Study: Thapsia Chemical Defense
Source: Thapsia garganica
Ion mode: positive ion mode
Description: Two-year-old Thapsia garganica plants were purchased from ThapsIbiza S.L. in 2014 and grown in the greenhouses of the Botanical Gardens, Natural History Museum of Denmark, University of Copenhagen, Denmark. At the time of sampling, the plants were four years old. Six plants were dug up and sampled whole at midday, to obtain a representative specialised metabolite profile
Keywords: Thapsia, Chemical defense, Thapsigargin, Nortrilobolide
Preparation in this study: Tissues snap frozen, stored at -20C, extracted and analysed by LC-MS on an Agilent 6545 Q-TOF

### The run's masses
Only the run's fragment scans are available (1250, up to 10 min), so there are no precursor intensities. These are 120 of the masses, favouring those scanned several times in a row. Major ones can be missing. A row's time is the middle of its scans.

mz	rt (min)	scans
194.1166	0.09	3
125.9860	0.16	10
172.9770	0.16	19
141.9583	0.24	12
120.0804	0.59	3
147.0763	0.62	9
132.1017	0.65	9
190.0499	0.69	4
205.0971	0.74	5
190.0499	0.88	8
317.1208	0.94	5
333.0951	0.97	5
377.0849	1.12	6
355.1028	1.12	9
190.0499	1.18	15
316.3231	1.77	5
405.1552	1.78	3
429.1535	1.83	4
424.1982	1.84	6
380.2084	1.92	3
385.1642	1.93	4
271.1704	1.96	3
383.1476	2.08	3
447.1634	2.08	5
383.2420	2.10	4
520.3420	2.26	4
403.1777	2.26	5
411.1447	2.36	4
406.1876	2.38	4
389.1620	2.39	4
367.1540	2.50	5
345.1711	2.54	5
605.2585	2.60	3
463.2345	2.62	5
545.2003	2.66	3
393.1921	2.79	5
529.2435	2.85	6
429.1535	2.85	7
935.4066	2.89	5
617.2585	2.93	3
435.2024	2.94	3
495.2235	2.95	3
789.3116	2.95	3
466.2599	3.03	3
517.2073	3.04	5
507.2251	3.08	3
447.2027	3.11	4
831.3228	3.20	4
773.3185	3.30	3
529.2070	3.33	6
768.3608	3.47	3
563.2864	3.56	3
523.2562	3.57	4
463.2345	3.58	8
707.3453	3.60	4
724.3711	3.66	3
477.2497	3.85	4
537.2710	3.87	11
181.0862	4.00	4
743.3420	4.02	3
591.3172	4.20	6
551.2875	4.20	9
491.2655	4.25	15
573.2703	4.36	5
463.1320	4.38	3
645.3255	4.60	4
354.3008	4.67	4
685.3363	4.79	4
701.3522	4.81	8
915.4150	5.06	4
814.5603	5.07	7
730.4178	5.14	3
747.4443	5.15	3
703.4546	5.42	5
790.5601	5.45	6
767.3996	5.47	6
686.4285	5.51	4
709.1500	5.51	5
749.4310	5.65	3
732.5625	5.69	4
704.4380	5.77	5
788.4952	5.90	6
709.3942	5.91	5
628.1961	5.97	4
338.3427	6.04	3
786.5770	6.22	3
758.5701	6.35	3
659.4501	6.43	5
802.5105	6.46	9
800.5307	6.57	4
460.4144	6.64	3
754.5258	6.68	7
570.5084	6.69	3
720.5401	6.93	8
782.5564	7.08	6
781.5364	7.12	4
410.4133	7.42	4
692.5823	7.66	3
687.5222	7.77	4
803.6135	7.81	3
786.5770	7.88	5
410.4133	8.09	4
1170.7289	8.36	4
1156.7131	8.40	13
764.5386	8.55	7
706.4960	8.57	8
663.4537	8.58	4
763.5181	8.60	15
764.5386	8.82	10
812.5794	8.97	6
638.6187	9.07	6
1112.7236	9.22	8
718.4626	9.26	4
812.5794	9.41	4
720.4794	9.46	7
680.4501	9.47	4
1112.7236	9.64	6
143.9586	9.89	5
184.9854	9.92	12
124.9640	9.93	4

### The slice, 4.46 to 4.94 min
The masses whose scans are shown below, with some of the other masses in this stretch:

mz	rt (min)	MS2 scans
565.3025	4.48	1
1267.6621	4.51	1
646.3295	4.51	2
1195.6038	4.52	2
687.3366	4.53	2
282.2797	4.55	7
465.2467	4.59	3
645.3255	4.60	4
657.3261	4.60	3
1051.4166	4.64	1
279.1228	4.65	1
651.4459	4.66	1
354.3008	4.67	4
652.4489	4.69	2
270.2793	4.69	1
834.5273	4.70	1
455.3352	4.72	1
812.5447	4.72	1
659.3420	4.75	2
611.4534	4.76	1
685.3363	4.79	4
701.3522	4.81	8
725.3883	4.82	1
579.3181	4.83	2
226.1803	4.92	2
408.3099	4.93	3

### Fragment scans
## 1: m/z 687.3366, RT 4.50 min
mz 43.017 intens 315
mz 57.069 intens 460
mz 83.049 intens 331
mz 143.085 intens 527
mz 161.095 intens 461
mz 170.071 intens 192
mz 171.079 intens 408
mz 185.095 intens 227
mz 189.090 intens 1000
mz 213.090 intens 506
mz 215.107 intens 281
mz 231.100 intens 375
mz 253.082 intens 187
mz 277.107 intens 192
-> Tentative composition C35H52NaO12+. This scan alone may not settle the call. Confidence 0.71.
Peak formulas, by exact mass: 43.017: C2H3O+ | 57.069: C4H9+ | 83.049: C5H7O+ | 143.085: C11H11+ | 161.095: C11H13O+ | 171.079: C12H11O+ | 185.095: C13H13O+ | 189.090: C12H13O2+ | 213.090: C14H13O2+ | 215.107: C14H15O2+ | 253.082: C14H14NaO3+ | 277.107: C15H17O5+

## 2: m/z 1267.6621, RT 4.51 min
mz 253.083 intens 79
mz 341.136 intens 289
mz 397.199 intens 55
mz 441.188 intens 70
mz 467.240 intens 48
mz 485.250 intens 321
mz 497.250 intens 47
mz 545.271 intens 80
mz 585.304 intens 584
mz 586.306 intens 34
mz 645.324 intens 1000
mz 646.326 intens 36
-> The ion is C66H100NaO22+. This ion alone may not settle the call. Some main peaks are unassigned, so the spectrum may be mixed.

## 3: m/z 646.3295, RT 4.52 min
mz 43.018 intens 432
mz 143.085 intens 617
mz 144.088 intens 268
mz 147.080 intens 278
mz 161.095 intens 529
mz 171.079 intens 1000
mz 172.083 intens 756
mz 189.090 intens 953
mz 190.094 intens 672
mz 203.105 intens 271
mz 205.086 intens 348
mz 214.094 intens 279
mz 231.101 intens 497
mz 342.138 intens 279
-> Tentative composition C33H50NaO11+. The selected precursor is its M+1 isotope peak. Confidence 0.53.

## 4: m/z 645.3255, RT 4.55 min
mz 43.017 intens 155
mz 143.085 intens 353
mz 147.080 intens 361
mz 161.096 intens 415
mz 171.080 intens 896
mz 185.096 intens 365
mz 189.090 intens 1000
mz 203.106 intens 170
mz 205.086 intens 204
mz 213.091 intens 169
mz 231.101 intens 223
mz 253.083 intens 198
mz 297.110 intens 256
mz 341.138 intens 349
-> Tentative composition C33H50NaO11+. This scan alone may not settle the call. Confidence 0.72.
Peak formulas, by exact mass: 43.017: C2H3O+ | 143.085: C11H11+ | 147.080: C10H11O+ | 161.096: C11H13O+ | 171.080: C12H11O+ | 185.096: C13H13O+ | 189.090: C12H13O2+ | 203.106: C13H15O2+ | 205.086: C12H13O3+ | 213.091: C14H13O2+ | 231.101: C14H15O3+

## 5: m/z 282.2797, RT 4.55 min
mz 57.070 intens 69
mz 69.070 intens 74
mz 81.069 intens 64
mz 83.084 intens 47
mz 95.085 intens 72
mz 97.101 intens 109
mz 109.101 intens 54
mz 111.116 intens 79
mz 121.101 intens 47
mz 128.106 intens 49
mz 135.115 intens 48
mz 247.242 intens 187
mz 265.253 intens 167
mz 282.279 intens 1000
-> A weak lead: FA 18:1 amide, C18H35NO, [M+H]+. Confidence 0.61.
Peak formulas, by exact mass: 57.070: C4H9+ | 69.070: C5H9+ | 81.069: C6H9+ | 83.084: C6H11+ | 95.085: C7H11+ | 97.101: C7H13+ | 109.101: C8H13+ | 111.116: C8H15+ | 121.101: C9H13+ | 128.106: C7H14NO+ | 247.242: C18H31+ | 265.253: C18H33O+ | 282.279: C18H36NO+ precursor

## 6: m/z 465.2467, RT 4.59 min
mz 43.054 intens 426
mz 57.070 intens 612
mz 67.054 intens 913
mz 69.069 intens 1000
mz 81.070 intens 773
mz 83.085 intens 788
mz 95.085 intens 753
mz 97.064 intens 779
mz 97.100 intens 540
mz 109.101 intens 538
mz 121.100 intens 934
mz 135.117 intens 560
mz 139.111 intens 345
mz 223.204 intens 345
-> Likely formula C23H38O8 ([M+Na]+, ion C23H38NaO8+). This scan alone may not settle the call. Confidence 0.92.
Peak formulas, by exact mass: 43.054: C3H7+ | 57.070: C4H9+ | 67.054: C5H7+ | 69.069: C5H9+ | 81.070: C6H9+ | 83.085: C6H11+ | 95.085: C7H11+ | 97.064: C6H9O+ | 97.100: C7H13+ | 109.101: C8H13+ | 121.100: C9H13+ | 135.117: C10H15+ | 139.111: C9H15O+
Candidates for C23H38O8 [M+Na]+, with the chance of each: O=C(O)CCC(=O)OCC1COC(=O)CCCCCCCCCCCCCCC(=O)O1 (in silico) (0.15) | other (0.85)

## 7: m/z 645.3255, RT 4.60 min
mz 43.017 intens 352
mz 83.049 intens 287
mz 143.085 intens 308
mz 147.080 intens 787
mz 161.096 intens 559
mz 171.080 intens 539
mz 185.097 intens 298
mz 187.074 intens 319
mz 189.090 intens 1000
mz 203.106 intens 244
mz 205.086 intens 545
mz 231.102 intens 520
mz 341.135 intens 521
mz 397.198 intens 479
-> Tentative composition C33H50NaO11+. This scan alone may not settle the call. Confidence 0.74.
Peak formulas, by exact mass: 43.017: C2H3O+ | 83.049: C5H7O+ | 143.085: C11H11+ | 147.080: C10H11O+ | 161.096: C11H13O+ | 171.080: C12H11O+ | 185.097: C13H13O+ | 187.074: C12H11O2+ | 189.090: C12H13O2+ | 203.106: C13H15O2+ | 205.086: C12H13O3+ | 231.102: C14H15O3+

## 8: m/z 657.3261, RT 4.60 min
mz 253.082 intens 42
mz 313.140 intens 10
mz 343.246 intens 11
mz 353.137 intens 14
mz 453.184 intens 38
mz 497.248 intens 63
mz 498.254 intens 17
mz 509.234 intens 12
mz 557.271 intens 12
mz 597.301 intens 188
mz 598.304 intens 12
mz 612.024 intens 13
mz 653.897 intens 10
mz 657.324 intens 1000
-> Tentative composition C34H50NaO11+. Confidence 0.56.
Peak formulas, by exact mass: 253.082: C14H14NaO3+ | 313.140: C17H22NaO4+ | 453.184: C24H30NaO7+ | 497.248: C27H38NaO7+ | 597.301: C32H46NaO9+ | 657.324: C34H50NaO11+ precursor
Candidates for C34H50O11 [M+Na]+, with the chance of each: COC1C(O)C(C)OC(OC2CCC3(C)C(CCC4C3CCC3(C)C(C5=CC(=O)OC5)C(OC(C)=O)CC43O)C2)C1OC(C)=O (0.12) | other (0.88)

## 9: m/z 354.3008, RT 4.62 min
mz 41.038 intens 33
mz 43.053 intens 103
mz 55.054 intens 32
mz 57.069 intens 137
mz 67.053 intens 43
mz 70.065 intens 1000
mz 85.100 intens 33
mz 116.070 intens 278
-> [M+H]+ of C21H39NO3; probably N-Palmitoyl proline, CCCCCCCCCCCCCCCC(=O)N1CCCC1C(=O)O or a near isomer. Confidence 0.76. Class: Carboxylic acids and derivatives.
Peak formulas, by exact mass: 43.053: C3H7+ | 57.069: C4H9+ | 67.053: C5H7+ | 70.065: C4H8N+ | 116.070: C5H10NO2+

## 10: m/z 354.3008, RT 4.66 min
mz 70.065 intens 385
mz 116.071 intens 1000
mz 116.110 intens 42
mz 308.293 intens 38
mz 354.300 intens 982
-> [M+H]+ of C21H39NO3; probably N-Palmitoyl proline, CCCCCCCCCCCCCCCC(=O)N1CCCC1C(=O)O or a near isomer. Confidence 0.77. Class: Carboxylic acids and derivatives.
Peak formulas, by exact mass: 70.065: C4H8N+ | 116.071: C5H10NO2+ | 354.300: C21H40NO3+ precursor

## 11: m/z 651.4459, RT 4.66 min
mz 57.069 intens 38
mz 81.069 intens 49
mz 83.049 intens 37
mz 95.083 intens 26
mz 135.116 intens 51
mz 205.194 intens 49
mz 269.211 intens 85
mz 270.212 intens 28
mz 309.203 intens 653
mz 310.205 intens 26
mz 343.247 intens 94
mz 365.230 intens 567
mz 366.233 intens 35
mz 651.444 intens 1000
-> Tentative composition C35H64NaO9+.
Peak formulas, by exact mass: 57.069: C4H9+ | 81.069: C6H9+ | 83.049: C5H7O+ | 135.116: C10H15+ | 205.194: C15H25+ | 269.211: C16H29O3+ | 651.444: C35H64NaO9+ precursor

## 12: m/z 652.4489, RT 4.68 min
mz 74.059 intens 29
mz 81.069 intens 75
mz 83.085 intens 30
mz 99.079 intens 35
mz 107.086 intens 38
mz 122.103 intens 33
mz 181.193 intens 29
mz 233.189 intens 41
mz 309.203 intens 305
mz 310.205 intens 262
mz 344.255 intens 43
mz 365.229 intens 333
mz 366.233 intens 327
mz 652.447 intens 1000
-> Tentative composition C35H64NaO9+.

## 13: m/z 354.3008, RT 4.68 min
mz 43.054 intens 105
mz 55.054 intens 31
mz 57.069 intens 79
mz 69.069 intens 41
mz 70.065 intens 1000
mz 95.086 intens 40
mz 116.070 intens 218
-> [M+H]+ of C21H39NO3; probably N-Palmitoyl proline, CCCCCCCCCCCCCCCC(=O)N1CCCC1C(=O)O or a near isomer. Confidence 0.75. Class: Carboxylic acids and derivatives.
Peak formulas, by exact mass: 43.054: C3H7+ | 57.069: C4H9+ | 69.069: C5H9+ | 70.065: C4H8N+ | 116.070: C5H10NO2+

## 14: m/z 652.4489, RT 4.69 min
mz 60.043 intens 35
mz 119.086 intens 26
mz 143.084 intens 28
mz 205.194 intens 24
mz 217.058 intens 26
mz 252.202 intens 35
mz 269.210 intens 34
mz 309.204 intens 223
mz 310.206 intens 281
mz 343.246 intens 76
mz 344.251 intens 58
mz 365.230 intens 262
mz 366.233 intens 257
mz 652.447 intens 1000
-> Tentative composition C35H64NaO9+. Confidence 0.86. Class: Glycerolipids. The selected precursor is its M+1 isotope peak.

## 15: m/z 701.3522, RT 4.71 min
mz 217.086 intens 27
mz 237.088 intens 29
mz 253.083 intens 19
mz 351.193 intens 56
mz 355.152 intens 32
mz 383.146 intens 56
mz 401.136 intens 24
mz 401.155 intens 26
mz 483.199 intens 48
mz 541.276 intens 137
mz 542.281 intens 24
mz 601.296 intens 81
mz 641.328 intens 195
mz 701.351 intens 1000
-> Tentative composition C36H54NaO12+. Confidence 0.90.
Peak formulas, by exact mass: 217.086: C13H13O3+ | 237.088: C14H14NaO2+ | 253.083: C14H14NaO3+ | 401.155: C20H26NaO7+ | 483.199: C25H32NaO8+ | 641.328: C34H50NaO10+ | 701.351: C36H54NaO12+ precursor

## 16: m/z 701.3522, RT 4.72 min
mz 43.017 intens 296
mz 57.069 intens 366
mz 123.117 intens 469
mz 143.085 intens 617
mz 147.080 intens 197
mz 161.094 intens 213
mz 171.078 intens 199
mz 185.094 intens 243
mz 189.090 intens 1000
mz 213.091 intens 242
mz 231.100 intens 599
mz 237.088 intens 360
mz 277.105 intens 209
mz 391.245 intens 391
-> [M+Na]+ of C36H54O12; a weak lead is CC=C(C)C(=O)OC1C(C)=C2C(C1OC(=O)CCCCCCC)C(C)(OC(=O)CCC)CC(OC(=O)CCC)C1(O)C2OC(=O)C1(C)O or something close to it. Confidence 0.50. Class: Carboxylic acids and derivatives. This scan alone may not settle the call.
Peak formulas, by exact mass: 43.017: C2H3O+ | 57.069: C4H9+ | 123.117: C9H15+ | 143.085: C11H11+ | 147.080: C10H11O+ | 171.078: C10H12NaO+ | 185.094: C11H14NaO+ | 189.090: C12H13O2+ | 213.091: C14H13O2+ | 237.088: C14H14NaO2+

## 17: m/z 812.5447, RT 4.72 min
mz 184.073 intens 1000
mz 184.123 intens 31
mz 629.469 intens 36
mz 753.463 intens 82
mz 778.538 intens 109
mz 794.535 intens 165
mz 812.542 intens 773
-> Likely formula C44H78NO10P ([M+H]+, ion C44H79NO10P+). Confidence 0.74. Class: Glycerophospholipids.
Peak formulas, by exact mass: 184.073: C5H15NO4P+ | 753.463: C41H70O10P+ | 794.535: C44H77NO9P+ | 812.542: C44H79NO10P+ precursor

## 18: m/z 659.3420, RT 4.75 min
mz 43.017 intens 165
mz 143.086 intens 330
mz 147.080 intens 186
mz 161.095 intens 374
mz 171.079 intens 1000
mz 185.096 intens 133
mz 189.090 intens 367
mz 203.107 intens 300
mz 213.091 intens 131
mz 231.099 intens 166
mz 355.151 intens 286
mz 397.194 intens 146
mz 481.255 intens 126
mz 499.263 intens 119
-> Low-mass fragments fit 143.086 C11H11+, 43.017 C2H3O+.

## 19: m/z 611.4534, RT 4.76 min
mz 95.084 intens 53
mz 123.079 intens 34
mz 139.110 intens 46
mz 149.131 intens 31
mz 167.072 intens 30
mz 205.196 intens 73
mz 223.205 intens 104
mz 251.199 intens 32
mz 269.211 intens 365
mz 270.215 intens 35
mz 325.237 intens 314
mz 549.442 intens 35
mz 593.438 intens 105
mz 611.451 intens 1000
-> Precursor loses H2O to 593.438.

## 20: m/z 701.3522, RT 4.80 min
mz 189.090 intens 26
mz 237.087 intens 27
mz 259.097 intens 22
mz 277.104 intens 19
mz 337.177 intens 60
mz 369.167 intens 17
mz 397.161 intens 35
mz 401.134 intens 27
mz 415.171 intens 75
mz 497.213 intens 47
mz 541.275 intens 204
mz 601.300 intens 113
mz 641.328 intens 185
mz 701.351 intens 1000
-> [M+Na]+ of C36H54O12; a weak lead is CC=C(C)C(=O)OC1C(C)=C2C(C1OC(=O)CCCCCCC)C(C)(OC(=O)CCC)CC(OC(=O)CCC)C1(O)C2OC(=O)C1(C)O or something close to it. Confidence 0.51. Class: Carboxylic acids and derivatives.
Peak formulas, by exact mass: 237.087: C14H14NaO2+ | 259.097: C15H15O4+ | 497.213: C26H34NaO8+ | 641.328: C34H50NaO10+ | 701.351: C36H54NaO12+ precursor

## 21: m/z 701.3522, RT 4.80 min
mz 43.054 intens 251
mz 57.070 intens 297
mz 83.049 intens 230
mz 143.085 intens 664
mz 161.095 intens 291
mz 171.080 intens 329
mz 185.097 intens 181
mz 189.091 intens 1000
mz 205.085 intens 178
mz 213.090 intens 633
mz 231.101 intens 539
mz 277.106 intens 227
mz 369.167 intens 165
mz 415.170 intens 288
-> Tentative composition C36H54NaO12+. This scan alone may not settle the call. Confidence 0.86.
Peak formulas, by exact mass: 43.054: C3H7+ | 57.070: C4H9+ | 83.049: C5H7O+ | 143.085: C11H11+ | 161.095: C11H13O+ | 171.080: C12H11O+ | 185.097: C13H13O+ | 189.091: C12H13O2+ | 205.085: C12H13O3+ | 213.090: C14H13O2+ | 231.101: C14H15O3+ | 415.170: C21H28NaO7+

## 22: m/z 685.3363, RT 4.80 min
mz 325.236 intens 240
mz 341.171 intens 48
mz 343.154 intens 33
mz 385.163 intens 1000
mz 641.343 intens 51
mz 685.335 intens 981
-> Formula candidates: C39H50NaO9+ 0.09.

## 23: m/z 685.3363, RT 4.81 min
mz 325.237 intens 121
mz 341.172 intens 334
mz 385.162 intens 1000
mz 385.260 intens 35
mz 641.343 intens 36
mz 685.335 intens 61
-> Formula candidates: C39H50NaO9+ 0.24.

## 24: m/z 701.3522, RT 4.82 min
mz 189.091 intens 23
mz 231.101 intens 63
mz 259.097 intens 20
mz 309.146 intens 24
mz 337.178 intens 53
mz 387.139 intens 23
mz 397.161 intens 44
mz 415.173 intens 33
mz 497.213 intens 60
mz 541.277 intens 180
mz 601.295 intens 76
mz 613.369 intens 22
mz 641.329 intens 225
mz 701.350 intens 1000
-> [M+Na]+ of C36H54O12; a weak lead is CC=C(C)C(=O)OC1C(C)=C2C(C1OC(=O)CCCCCCC)C(C)(OC(=O)CCC)CC(OC(=O)CCC)C1(O)C2OC(=O)C1(C)O or something close to it. Confidence 0.51. Class: Carboxylic acids and derivatives.
Peak formulas, by exact mass: 189.091: C12H13O2+ | 231.101: C14H15O3+ | 259.097: C15H15O4+ | 387.139: C19H24NaO7+ | 497.213: C26H34NaO8+ | 641.329: C34H50NaO10+ | 701.350: C36H54NaO12+ precursor

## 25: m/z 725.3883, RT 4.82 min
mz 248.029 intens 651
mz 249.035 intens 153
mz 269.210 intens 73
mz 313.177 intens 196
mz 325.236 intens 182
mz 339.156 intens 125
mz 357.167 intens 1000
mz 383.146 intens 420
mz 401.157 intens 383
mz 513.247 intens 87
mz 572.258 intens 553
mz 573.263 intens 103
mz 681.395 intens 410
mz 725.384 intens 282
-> Formula candidates: C39H58NaO11+ 0.11. Precursor loses CO2 to 681.395.

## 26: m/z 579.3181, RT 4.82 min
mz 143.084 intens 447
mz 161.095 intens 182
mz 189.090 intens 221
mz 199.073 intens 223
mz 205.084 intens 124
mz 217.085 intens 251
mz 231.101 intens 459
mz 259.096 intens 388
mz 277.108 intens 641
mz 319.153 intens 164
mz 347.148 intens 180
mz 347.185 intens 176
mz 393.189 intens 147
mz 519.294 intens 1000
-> Likely formula C31H46O10 ([M+H]+, ion C31H47O10+). Confidence 0.74.
Peak formulas, by exact mass: 143.084: C11H11+ | 161.095: C11H13O+ | 189.090: C12H13O2+ | 199.073: C13H11O2+ | 205.084: C12H13O3+ | 217.085: C13H13O3+ | 231.101: C14H15O3+ | 259.096: C15H15O4+ | 277.108: C15H17O5+ | 319.153: C18H23O5+ | 347.148: C19H23O6+ | 347.185: C20H27O5+ | 393.189: C21H29O7+ | 519.294: C29H43O8+

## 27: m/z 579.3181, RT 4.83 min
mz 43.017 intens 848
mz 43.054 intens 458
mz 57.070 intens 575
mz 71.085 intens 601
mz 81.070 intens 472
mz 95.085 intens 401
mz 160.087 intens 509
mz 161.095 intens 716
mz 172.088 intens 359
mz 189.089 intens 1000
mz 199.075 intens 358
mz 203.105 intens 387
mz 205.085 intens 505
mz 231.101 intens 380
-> Tentative composition C31H47O10+. Confidence 0.77.
Peak formulas, by exact mass: 43.017: C2H3O+ | 43.054: C3H7+ | 57.070: C4H9+ | 71.085: C5H11+ | 81.070: C6H9+ | 95.085: C7H11+ | 161.095: C11H13O+ | 199.075: C13H11O2+ | 203.105: C13H15O2+ | 205.085: C12H13O3+ | 231.101: C14H15O3+

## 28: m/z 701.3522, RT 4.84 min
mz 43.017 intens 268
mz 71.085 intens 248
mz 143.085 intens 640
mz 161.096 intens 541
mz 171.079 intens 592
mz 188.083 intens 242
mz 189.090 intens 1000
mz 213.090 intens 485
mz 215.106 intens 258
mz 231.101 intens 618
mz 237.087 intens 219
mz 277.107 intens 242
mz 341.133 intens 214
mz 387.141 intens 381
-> Tentative composition C36H54NaO12+. This scan alone may not settle the call. Confidence 0.84.
Peak formulas, by exact mass: 43.017: C2H3O+ | 71.085: C5H11+ | 143.085: C11H11+ | 161.096: C11H13O+ | 171.079: C12H11O+ | 189.090: C12H13O2+ | 213.090: C14H13O2+ | 215.106: C14H15O2+ | 231.101: C14H15O3+ | 237.087: C14H14NaO2+ | 277.107: C15H17O5+

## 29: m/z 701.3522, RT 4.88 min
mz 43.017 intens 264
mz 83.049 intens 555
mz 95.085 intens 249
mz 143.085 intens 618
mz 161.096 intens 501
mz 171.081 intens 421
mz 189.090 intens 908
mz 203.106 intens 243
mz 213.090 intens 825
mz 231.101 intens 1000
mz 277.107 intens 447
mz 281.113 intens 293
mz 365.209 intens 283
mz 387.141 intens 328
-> Tentative composition C36H54NaO12+. This scan alone may not settle the call. Confidence 0.76.
Peak formulas, by exact mass: 43.017: C2H3O+ | 83.049: C5H7O+ | 95.085: C7H11+ | 143.085: C11H11+ | 161.096: C11H13O+ | 171.081: C12H11O+ | 189.090: C12H13O2+ | 203.106: C13H15O2+ | 213.090: C14H13O2+ | 231.101: C14H15O3+ | 277.107: C15H17O5+ | 281.113: C16H18NaO3+

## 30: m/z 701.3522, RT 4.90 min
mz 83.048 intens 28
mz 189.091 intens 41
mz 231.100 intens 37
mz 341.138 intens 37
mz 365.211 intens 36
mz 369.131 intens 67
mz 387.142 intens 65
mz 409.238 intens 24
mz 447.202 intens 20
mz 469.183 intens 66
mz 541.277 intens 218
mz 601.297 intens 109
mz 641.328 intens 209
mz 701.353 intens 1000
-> Likely formula C36H54O12 ([M+Na]+, ion C36H54NaO12+). Confidence 0.89.
Peak formulas, by exact mass: 83.048: C5H7O+ | 189.091: C12H13O2+ | 365.211: C24H29O3+ | 409.238: C26H33O4+ | 447.202: C24H31O8+ | 469.183: C24H30NaO8+ | 641.328: C34H50NaO10+ | 701.353: C36H54NaO12+ precursor
Candidates for C36H54O12 [M+Na]+, with the chance of each: CC=C(C)C(=O)OC1C(C)=C2C(C1OC(=O)CCCCCCCCC)C(C)(OC(C)=O)CC(OC(=O)CCC)C1(O)C2OC(=O)C1(C)O (in silico) (0.11) | CC=C(C)C(=O)OC1C(C)=C2C(C1OC(=O)CCCCCCC)C(C)(OC(=O)CCC)CC(OC(=O)CCC)C1(O)C2OC(=O)C1(C)O (0.09) | CC=C(C)C(=O)OC1C(C)=C2C(C1OC(=O)CCCCC(C)CC)C(C)(OC(C)=O)CC(OC(=O)C(C)CC)C1(O)C2OC(=O)C1(C)O (0.06) | other (0.74)

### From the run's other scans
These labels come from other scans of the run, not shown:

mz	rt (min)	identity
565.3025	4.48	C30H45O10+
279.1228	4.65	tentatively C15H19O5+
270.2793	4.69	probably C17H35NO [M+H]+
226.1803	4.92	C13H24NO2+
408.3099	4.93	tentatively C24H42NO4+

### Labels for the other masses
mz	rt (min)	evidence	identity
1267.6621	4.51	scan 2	probably C66H100NaO22+ (the spectrum may be mixed)
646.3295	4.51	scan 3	perhaps an isotope peak of C33H50NaO11+
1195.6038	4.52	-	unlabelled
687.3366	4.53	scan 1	tentatively C35H52NaO12+
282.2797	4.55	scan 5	tentatively FA 18:1 amide, C18H35NO [M+H]+, usually a lab contaminant
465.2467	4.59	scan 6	probably C23H38O8 [M+Na]+
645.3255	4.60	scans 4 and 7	tentatively C33H50NaO11+
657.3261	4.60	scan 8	tentatively C34H50NaO11+
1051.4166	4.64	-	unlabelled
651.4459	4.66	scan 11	tentatively C35H64NaO9+
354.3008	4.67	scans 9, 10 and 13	likely N-Palmitoyl proline or an isomer, C21H39NO3 [M+H]+
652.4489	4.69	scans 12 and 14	perhaps an isotope peak of C35H64NaO9+
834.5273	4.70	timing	probably [M+Na]+ of the molecule that gives 812.5447 (C44H78NO10P)
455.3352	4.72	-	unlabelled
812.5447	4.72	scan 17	probably C44H78NO10P [M+H]+
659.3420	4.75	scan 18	unlabelled
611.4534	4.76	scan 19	unlabelled
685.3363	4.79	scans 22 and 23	unlabelled
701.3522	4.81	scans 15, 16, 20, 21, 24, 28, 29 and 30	tentatively CC=C(C)C(=O)OC1C(C)=C2C(C1OC(=O)CCCCCCC)C(C)(OC(=O)CCC)CC(OC(=O)CCC)C1(O)C2OC(=O)C1(C)O or an isomer, C36H54O12 [M+Na]+
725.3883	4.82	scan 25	unlabelled
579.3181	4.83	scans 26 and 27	probably C31H46O10 [M+H]+

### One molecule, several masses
- At 4.72 min, 2 masses probably come from one molecule, C44H78NO10P: 812.5447 [M+H]+ and 834.5273 [M+Na]+.